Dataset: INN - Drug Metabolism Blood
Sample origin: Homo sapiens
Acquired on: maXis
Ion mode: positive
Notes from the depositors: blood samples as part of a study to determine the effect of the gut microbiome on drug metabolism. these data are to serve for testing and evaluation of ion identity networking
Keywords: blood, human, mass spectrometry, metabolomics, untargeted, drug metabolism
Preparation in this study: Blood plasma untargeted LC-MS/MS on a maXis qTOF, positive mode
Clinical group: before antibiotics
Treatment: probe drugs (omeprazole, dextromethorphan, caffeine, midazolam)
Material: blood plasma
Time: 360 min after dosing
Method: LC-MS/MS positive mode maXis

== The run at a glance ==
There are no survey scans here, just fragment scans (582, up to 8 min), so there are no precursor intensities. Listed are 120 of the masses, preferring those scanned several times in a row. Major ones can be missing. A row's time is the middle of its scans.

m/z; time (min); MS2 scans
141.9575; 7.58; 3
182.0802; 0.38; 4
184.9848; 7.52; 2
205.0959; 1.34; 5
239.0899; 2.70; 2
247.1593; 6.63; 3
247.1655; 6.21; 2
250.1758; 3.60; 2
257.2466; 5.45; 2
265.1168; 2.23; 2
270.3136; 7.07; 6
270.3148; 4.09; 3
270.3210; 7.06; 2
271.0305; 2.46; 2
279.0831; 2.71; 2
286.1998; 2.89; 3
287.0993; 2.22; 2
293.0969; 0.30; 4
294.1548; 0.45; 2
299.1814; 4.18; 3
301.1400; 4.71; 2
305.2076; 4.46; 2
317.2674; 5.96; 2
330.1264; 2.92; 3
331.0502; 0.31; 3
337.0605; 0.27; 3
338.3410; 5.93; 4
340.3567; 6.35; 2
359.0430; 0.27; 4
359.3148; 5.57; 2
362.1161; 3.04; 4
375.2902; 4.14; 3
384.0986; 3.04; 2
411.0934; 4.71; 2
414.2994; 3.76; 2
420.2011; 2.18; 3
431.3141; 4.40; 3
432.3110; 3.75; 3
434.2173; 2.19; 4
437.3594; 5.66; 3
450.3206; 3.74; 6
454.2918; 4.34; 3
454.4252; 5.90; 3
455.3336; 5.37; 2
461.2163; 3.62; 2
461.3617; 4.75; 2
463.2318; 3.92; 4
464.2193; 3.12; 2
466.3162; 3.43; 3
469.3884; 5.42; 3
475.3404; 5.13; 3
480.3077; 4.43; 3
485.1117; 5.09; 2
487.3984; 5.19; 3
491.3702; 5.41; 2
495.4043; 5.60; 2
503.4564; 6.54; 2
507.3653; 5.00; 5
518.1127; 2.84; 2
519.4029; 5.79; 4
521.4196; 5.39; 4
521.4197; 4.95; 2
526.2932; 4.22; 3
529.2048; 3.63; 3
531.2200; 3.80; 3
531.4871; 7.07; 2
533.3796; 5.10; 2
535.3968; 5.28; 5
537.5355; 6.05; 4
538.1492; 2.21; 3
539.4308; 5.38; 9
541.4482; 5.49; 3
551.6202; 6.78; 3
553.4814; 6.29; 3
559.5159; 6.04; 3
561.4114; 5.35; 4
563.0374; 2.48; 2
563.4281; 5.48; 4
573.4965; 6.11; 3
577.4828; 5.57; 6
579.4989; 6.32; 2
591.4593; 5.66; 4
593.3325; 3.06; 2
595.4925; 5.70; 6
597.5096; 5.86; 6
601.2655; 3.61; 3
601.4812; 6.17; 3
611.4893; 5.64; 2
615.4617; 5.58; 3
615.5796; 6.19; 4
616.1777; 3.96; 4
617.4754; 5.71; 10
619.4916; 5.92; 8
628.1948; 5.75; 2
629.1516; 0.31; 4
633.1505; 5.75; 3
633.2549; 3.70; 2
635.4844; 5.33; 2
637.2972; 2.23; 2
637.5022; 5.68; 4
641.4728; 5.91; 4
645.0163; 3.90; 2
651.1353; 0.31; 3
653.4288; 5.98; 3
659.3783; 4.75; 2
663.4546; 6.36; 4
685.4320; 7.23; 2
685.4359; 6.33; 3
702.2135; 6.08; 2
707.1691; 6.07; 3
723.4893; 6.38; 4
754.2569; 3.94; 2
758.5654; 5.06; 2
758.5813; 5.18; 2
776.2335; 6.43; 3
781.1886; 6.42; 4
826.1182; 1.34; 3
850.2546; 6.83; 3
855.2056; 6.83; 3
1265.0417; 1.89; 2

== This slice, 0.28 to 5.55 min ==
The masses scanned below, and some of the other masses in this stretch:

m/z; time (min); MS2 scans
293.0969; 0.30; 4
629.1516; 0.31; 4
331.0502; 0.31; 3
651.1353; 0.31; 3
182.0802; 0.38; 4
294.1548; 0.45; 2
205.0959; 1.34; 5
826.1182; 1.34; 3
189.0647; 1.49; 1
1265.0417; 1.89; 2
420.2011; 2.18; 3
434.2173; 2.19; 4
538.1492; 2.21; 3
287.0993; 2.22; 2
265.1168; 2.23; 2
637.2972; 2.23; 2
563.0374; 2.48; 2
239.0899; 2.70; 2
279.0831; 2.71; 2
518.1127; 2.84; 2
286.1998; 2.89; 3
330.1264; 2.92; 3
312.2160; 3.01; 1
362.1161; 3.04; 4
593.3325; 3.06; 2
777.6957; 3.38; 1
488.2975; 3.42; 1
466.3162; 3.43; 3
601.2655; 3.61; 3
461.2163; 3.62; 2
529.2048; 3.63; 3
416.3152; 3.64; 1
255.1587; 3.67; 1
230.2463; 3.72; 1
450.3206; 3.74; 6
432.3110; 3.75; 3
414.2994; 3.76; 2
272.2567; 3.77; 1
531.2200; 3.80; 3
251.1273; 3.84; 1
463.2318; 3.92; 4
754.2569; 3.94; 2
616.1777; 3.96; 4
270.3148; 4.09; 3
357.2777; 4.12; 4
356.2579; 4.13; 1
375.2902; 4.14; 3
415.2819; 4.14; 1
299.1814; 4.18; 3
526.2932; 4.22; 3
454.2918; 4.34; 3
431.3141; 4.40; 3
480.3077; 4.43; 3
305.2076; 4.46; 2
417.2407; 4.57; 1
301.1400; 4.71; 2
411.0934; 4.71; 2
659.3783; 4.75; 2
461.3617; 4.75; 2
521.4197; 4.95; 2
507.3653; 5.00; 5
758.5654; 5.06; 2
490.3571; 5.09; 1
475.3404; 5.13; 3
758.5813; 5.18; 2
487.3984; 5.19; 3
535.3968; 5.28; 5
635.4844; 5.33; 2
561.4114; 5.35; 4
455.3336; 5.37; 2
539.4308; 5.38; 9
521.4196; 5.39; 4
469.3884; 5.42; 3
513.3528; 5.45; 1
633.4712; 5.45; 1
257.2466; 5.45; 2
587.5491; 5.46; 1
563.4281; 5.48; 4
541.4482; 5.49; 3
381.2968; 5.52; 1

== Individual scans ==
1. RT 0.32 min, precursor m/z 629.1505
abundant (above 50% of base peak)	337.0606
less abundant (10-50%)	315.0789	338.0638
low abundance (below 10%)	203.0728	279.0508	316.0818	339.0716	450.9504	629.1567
Formula candidates: C30H29O15+ 0.41.

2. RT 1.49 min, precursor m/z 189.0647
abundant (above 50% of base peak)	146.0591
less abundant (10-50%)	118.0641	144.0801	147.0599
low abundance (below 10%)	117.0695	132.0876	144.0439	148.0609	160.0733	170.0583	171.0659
C10H9N2O2+; most likely C10H8N2O2 as [M+H]+. No structure assigned.
Chance of each structure for C10H8N2O2 [M+H]+:
- 1,2-bis(isocyanatomethyl)benzene, O=C=NCc1ccccc1CN=C=O (0.21)
- 1,3-bis(isocyanatomethyl)benzene, O=C=NCc1cccc(CN=C=O)c1 (0.14)
- something else (0.65)
Assigned peaks:
- 118.0641 = C8H8N+
- 146.0591 = C9H8NO+

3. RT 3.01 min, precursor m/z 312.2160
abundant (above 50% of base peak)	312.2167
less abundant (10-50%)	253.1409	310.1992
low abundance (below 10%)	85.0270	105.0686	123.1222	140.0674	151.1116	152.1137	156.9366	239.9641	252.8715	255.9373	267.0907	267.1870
Best ion formula, uncertain: C17H30NO4+.

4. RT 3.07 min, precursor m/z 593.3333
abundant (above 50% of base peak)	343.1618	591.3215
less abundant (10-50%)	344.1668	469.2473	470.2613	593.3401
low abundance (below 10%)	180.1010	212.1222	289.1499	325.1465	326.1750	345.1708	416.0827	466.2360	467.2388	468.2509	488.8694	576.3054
Best ion formula, uncertain: C33H45N4O6+.
Chance of each structure for C33H44N4O6 [M+H]+:
- Urobilinogen, CCC1=C(C)C(Cc2[nH]c(Cc3[nH]c(CC4NC(=O)C(C)=C4CC)c(C)c3CCC(=O)O)c(CCC(=O)O)c2C)NC1=O (0.46)
- something else (0.54)
Assigned peaks:
- 180.1010 = C10H14NO2+
- 212.1222 = C6H18N3O5+
- 289.1499 = C11H21N4O5+
- 467.2388 = C28H35O6+
- 470.2613 = C26H36N3O5+
- 576.3054 = C33H42N3O6+
- 593.3401 = precursor

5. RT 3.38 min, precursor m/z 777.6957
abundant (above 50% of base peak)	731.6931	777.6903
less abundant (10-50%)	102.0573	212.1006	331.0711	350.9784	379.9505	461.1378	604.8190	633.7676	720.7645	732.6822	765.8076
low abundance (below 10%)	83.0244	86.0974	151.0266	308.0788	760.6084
Best ion formula, uncertain: C47H94NaO6+. This scan alone may not settle the call.

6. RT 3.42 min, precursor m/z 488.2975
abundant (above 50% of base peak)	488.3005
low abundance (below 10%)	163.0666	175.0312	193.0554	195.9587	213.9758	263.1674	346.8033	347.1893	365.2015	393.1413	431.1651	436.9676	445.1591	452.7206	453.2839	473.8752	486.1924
Best ion formula, uncertain: C26H43NNaO6+. This scan alone may not settle the call.

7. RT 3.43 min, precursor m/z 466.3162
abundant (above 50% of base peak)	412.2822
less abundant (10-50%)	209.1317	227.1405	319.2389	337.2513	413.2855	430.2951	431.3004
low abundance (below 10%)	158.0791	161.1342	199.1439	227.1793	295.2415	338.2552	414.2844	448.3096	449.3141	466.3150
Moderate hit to glycocholic acid, CC(CCC(=O)NCC(=O)O)C1CCC2C3C(O)CC4CC(O)CCC4(C)C3CC(O)C12C; C26H43NO6 as [M+H]+. The formula is firmer than the structure. (Lipids and lipid-like molecules > Steroids and steroid derivatives).
Assigned peaks:
- 209.1317 = C16H17+
- 227.1405 = C16H19O+
- 227.1793 = C17H23+
- 319.2389 = C24H31+
- 337.2513 = C24H33O+
- 412.2822 = C26H38NO3+
- 430.2951 = C26H40NO4+
- 448.3096 = C26H42NO5+
- 466.3150 = precursor

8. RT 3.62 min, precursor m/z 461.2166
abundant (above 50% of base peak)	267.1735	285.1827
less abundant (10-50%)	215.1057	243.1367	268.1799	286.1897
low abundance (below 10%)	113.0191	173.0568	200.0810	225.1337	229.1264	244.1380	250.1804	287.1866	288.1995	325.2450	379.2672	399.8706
C25H33O8+; most likely C25H32O8 as [M+H]+. No structure assigned.
Assigned peaks:
- 215.1057 = C14H15O2+
- 225.1337 = C9H21O6+
- 243.1367 = C16H19O2+
- 267.1735 = C19H23O+
- 285.1827 = C19H25O2+

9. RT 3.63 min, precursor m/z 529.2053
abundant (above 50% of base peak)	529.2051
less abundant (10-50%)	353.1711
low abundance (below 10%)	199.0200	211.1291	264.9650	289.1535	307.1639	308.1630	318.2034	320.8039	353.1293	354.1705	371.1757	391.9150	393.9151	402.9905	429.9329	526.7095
Best ion formula, uncertain: C26H34NaO10+.
Assigned peaks:
- 211.1291 = C10H20NaO3+
- 289.1535 = C19H22NaO+
- 307.1639 = C19H24NaO2+
- 353.1711 = C20H26NaO4+
- 529.2051 = precursor

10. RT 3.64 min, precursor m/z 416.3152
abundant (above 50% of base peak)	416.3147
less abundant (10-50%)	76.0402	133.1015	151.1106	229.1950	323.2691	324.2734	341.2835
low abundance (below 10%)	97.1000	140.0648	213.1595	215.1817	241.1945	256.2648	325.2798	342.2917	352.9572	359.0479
Best ion formula, uncertain: C26H42NO3+. Class: Steroids and steroid derivatives.
Chance of each structure for C26H43NO4 [M+H-H2O]+:
- Glycolithocholic acid, CC(CCC(=O)NCC(=O)O)C1CCC2C3CCC4CC(O)CCC4(C)C3CCC12C (0.22)
- something else (0.78)
Assigned peaks:
- 76.0402 = C2H6NO2+
- 97.1000 = C7H13+
- 133.1015 = C10H13+
- 151.1106 = C10H15O+
- 215.1817 = C16H23+
- 229.1950 = C17H25+
- 241.1945 = C18H25+
- 256.2648 = C16H34NO+
- 341.2835 = C24H37O+
- 416.3147 = precursor

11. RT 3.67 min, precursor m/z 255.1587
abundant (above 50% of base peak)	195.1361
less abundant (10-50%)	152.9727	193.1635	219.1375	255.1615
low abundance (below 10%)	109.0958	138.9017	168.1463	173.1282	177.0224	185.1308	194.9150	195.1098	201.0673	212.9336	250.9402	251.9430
Best ion formula, uncertain: C12H24NaO4+. This scan alone may not settle the call.
Assigned peaks:
- 195.1361 = C10H20NaO2+

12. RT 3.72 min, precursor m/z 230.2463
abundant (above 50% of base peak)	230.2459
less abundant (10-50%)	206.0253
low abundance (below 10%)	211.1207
Best ion formula, uncertain: C14H32NO+. This scan alone may not settle the call.

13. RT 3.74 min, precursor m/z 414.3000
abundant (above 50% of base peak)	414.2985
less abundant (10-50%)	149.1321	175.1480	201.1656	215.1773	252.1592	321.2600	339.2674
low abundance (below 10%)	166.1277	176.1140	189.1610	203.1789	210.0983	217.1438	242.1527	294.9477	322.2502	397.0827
Likely Glycoursodeoxycholic acid, CC(CCC(=O)NCC(=O)O)C1CCC2C3C(O)CC4CC(O)CCC4(C)C3CCC12C (C26H43NO5, [M+H-2H2O]+). Class: Steroids and steroid derivatives. This scan alone may not settle the call.
Chance of each structure:
- Glycoursodeoxycholic acid, CC(CCC(=O)NCC(=O)O)C1CCC2C3C(O)CC4CC(O)CCC4(C)C3CCC12C as [M+H-2H2O]+ (0.74)
- Glycohyodeoxycholic acid, CC(CCC(=O)NCC(=O)O)C1CCC2C3CC(O)C4CC(O)CCC4(C)C3CCC12C as [M+H-2H2O]+ (0.04)
- CC(CCC(=O)NCC(=O)O)C1CCC2C3CC=C4CC(O)CCC4(C)C3CCC12C as [M+H-H2O]+ (0.04)
- glycodeoxycholic acid, CC(CCC(=O)NCC(=O)O)C1CCC2C3CCC4CC(O)CCC4(C)C3CC(O)C12C as [M+H-2H2O]+ (0.03)
- something else (0.15)
Assigned peaks:
- 149.1321 = C11H17+
- 175.1480 = C13H19+
- 201.1656 = C15H21+
- 203.1789 = C15H23+
- 215.1773 = C16H23+
- 242.1527 = C16H20NO+
- 252.1592 = C14H22NO3+
- 321.2600 = C24H33+
- 339.2674 = C24H35O+
- 414.2985 = precursor

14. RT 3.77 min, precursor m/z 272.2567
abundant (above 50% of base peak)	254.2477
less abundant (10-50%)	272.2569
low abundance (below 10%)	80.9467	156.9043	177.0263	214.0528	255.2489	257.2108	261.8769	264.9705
The ion is C16H34NO2+. This scan alone may not settle the call.
Chance of each structure for C16H33NO2 [M+H]+:
- 3-dehydrohexadecasphinganine, CCCCCCCCCCCCCC(=O)C(N)CO (0.14)
- something else (0.86)
Assigned peaks:
- 254.2477 = C16H32NO+
- 272.2569 = precursor

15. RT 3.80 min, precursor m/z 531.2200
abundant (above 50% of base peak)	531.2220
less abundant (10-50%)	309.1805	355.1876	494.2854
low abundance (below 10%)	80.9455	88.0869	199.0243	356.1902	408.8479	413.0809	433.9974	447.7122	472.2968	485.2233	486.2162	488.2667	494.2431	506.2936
Best ion formula, uncertain: C26H36NaO10+.

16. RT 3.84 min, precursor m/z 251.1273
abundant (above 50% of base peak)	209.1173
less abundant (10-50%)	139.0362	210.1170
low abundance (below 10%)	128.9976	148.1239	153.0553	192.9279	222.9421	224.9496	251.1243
C14H19O4+; most likely C14H18O4 as [M+H]+. No structure assigned. This scan alone may not settle the call.
Assigned peaks:
- 153.0553 = C8H9O3+
- 209.1173 = C12H17O3+

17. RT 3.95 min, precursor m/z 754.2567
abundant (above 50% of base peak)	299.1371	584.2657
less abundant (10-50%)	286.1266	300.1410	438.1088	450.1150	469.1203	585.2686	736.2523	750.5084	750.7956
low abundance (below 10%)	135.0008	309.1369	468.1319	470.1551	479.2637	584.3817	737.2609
Formula candidates: C34H44NO18+ 0.33.

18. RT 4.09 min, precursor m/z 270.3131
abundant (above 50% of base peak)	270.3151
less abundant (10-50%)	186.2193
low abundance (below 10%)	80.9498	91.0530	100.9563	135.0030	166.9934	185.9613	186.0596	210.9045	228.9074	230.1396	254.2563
Best ion formula, uncertain: C18H40N+. This scan alone may not settle the call.

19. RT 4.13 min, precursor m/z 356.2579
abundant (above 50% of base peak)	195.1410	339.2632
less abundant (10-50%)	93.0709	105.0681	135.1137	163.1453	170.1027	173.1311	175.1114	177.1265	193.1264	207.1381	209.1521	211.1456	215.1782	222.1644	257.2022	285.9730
Fragments with one fitting formula: 93.0709 C7H9+.

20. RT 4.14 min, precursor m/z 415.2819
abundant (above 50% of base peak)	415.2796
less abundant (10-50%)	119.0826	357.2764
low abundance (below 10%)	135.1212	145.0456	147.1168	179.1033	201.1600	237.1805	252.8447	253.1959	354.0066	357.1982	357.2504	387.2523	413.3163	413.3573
Best ion formula, uncertain: C24H40NaO4+. This scan alone may not settle the call.
Assigned peaks:
- 145.0456 = C4H10NaO4+
- 147.1168 = C11H15+
- 179.1033 = C9H16NaO2+
- 237.1805 = C13H26NaO2+
- 387.2523 = C22H36NaO4+
- 415.2796 = precursor

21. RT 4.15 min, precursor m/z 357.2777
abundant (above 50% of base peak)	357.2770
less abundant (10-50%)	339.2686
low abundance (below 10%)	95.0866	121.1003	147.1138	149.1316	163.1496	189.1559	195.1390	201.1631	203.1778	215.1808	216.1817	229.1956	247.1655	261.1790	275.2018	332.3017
Best ion formula, uncertain: C24H37O2+.
Assigned peaks:
- 95.0866 = C7H11+
- 121.1003 = C9H13+
- 149.1316 = C11H17+
- 163.1496 = C12H19+
- 195.1390 = C12H19O2+
- 201.1631 = C15H21+
- 203.1778 = C15H23+
- 215.1808 = C16H23+
- 229.1956 = C17H25+
- 275.2018 = C18H27O2+
- 339.2686 = C24H35O+
- 357.2770 = precursor

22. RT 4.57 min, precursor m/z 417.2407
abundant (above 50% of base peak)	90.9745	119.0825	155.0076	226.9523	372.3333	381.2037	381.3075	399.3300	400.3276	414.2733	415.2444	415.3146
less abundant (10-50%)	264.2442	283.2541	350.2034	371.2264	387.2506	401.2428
Best ion formula, uncertain: C21H38O6P+. This ion alone may not settle the call.

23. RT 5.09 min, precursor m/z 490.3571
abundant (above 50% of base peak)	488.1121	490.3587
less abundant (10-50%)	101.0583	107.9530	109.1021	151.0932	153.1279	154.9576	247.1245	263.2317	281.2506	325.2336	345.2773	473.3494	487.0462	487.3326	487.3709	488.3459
Fragments with one fitting formula: 109.1021 C8H13+.

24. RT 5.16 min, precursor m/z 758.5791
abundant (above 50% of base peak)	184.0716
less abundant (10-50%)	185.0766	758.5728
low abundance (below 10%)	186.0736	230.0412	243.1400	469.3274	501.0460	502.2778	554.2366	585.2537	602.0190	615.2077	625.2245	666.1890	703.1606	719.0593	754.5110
C42H81NO8P+; most likely C42H80NO8P as [M+H]+. No structure assigned. This scan alone may not settle the call.
Assigned peaks:
- 184.0716 = C5H15NO4P+
- 230.0412 = C5H13NO7P+
- 243.1400 = C16H19O2+
- 469.3274 = C23H50O7P+
- 758.5728 = precursor

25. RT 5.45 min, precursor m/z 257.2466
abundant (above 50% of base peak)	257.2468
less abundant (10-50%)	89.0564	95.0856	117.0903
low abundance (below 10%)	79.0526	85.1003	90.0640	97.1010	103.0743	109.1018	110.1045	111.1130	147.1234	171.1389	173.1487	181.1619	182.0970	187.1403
C16H33O2+; most likely C16H32O2 as [M+H]+. No structure assigned.

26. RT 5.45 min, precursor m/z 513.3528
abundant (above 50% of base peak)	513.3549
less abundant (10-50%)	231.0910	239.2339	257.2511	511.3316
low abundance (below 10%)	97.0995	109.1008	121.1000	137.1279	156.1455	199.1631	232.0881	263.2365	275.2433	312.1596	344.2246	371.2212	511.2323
Best ion formula, uncertain: C30H50NaO5+. This ion alone may not settle the call.

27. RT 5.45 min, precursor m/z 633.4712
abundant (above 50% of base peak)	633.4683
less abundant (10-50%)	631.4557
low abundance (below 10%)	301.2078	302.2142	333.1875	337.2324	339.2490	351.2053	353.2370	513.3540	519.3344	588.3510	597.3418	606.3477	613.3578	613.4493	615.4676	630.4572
Best ion formula, uncertain: C36H66NaO7+. This scan alone may not settle the call.

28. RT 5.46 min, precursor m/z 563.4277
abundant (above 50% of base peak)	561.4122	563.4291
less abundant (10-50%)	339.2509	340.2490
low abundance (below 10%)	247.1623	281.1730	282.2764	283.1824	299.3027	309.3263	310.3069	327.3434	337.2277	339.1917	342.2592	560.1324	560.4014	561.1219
The ion is C32H60NaO6+. This ion alone may not settle the call.

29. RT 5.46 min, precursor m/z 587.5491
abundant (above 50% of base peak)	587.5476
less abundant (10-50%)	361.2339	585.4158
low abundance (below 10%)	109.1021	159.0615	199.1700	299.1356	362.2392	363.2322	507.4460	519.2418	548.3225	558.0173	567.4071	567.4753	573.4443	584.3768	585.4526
The ion is C36H72N2NaO2+. This ion alone may not settle the call.

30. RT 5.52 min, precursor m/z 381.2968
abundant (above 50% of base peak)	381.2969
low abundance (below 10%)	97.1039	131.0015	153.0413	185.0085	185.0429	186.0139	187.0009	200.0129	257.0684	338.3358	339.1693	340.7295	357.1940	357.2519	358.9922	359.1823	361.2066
The ion is C21H42NaO4+. This ion alone may not settle the call.

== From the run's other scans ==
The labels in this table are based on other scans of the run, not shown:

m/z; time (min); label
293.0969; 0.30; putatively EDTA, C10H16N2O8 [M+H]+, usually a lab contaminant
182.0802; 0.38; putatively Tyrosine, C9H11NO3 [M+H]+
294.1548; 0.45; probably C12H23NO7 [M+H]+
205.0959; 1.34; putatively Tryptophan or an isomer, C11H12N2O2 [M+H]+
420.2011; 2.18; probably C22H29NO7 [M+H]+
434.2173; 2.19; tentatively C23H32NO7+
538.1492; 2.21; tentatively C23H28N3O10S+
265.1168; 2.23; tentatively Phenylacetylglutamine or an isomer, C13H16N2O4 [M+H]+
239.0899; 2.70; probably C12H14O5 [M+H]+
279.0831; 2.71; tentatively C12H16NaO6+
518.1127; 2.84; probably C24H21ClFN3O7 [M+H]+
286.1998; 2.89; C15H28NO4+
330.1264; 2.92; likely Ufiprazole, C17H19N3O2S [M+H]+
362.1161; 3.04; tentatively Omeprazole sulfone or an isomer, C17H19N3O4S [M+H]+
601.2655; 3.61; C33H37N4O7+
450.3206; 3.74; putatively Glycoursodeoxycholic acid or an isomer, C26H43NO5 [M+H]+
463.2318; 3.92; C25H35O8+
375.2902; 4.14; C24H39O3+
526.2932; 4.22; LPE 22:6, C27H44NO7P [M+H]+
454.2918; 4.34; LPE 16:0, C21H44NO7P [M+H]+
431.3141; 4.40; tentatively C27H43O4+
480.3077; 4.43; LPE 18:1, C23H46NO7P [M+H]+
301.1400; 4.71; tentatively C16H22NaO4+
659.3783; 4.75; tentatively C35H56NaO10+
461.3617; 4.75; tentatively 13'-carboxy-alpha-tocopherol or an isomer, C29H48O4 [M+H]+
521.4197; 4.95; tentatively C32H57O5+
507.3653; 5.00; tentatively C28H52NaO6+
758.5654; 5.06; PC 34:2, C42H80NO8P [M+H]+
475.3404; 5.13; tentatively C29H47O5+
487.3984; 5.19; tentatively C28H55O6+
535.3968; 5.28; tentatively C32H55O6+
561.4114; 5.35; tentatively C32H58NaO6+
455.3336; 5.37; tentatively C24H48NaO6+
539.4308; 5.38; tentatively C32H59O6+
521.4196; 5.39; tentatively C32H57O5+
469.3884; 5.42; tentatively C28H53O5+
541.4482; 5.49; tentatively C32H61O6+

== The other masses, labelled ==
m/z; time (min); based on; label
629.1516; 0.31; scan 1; unassigned
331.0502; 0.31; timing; probably [M+K]+ of the molecule that gives 293.0969 (putatively EDTA), usually a lab contaminant
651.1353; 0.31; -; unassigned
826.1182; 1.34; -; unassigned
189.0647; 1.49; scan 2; probably C10H8N2O2 [M+H]+
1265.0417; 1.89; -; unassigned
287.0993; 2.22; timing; probably [M+Na]+ of the molecule that gives 265.1168 (tentatively Phenylacetylglutamine or an isomer)
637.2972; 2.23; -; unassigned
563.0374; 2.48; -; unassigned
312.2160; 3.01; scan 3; tentatively C17H30NO4+
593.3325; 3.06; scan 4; tentatively C33H45N4O6+
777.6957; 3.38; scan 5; tentatively C47H94NaO6+
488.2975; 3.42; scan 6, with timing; probably [M+Na]+ of the molecule that gives 466.3162 (tentatively glycocholic acid or an isomer)
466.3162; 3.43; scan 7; tentatively glycocholic acid or an isomer, C26H43NO6 [M+H]+
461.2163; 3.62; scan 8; probably C25H32O8 [M+H]+
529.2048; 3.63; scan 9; tentatively C26H34NaO10+
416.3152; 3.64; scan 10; tentatively C26H42NO3+
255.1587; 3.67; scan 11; tentatively C12H24NaO4+
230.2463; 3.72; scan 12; tentatively C14H32NO+
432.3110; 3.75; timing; probably [M+H-H2O]+ of the molecule that gives 450.3206 (putatively Glycoursodeoxycholic acid or an isomer)
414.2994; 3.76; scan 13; likely Glycoursodeoxycholic acid, C26H43NO5 [M+H-2H2O]+
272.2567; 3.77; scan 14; probably C16H34NO2+
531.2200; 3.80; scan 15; tentatively C26H36NaO10+
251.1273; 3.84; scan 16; probably C14H18O4 [M+H]+
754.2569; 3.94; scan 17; unassigned
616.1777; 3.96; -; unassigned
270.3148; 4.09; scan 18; tentatively C18H40N+
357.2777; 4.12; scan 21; tentatively C24H37O2+
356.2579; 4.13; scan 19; unassigned
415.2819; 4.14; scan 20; tentatively C24H40NaO4+
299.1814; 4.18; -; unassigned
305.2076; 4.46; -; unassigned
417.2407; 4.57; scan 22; tentatively C21H38O6P+
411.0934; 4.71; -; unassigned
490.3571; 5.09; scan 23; unassigned
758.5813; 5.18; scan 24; probably C42H80NO8P [M+H]+
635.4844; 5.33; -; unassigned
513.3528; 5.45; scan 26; tentatively C30H50NaO5+
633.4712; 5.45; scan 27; tentatively C36H66NaO7+
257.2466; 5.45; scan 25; probably C16H32O2 [M+H]+
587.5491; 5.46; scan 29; probably C36H72N2NaO2+
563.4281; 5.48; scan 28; probably C32H60NaO6+
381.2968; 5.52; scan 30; probably C21H42NaO4+

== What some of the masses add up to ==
- At 0.30 min, 2 masses probably come from one molecule, putatively EDTA (C10H16N2O8), usually a lab contaminant: 293.0969 [M+H]+ and 331.0502 [M+K]+.
- At 2.23 min, 2 masses probably come from one molecule, tentatively Phenylacetylglutamine or an isomer (C13H16N2O4): 265.1168 [M+H]+ and 287.0993 [M+Na]+.
- At 3.43 min, 2 masses probably come from one molecule, tentatively glycocholic acid or an isomer (C26H43NO6): 466.3162 [M+H]+ and 488.2975 [M+Na]+.
- At 3.74 min, 2 masses probably come from one molecule, putatively Glycoursodeoxycholic acid or an isomer (C26H43NO5): 450.3206 [M+H]+ and 432.3110 [M+H-H2O]+.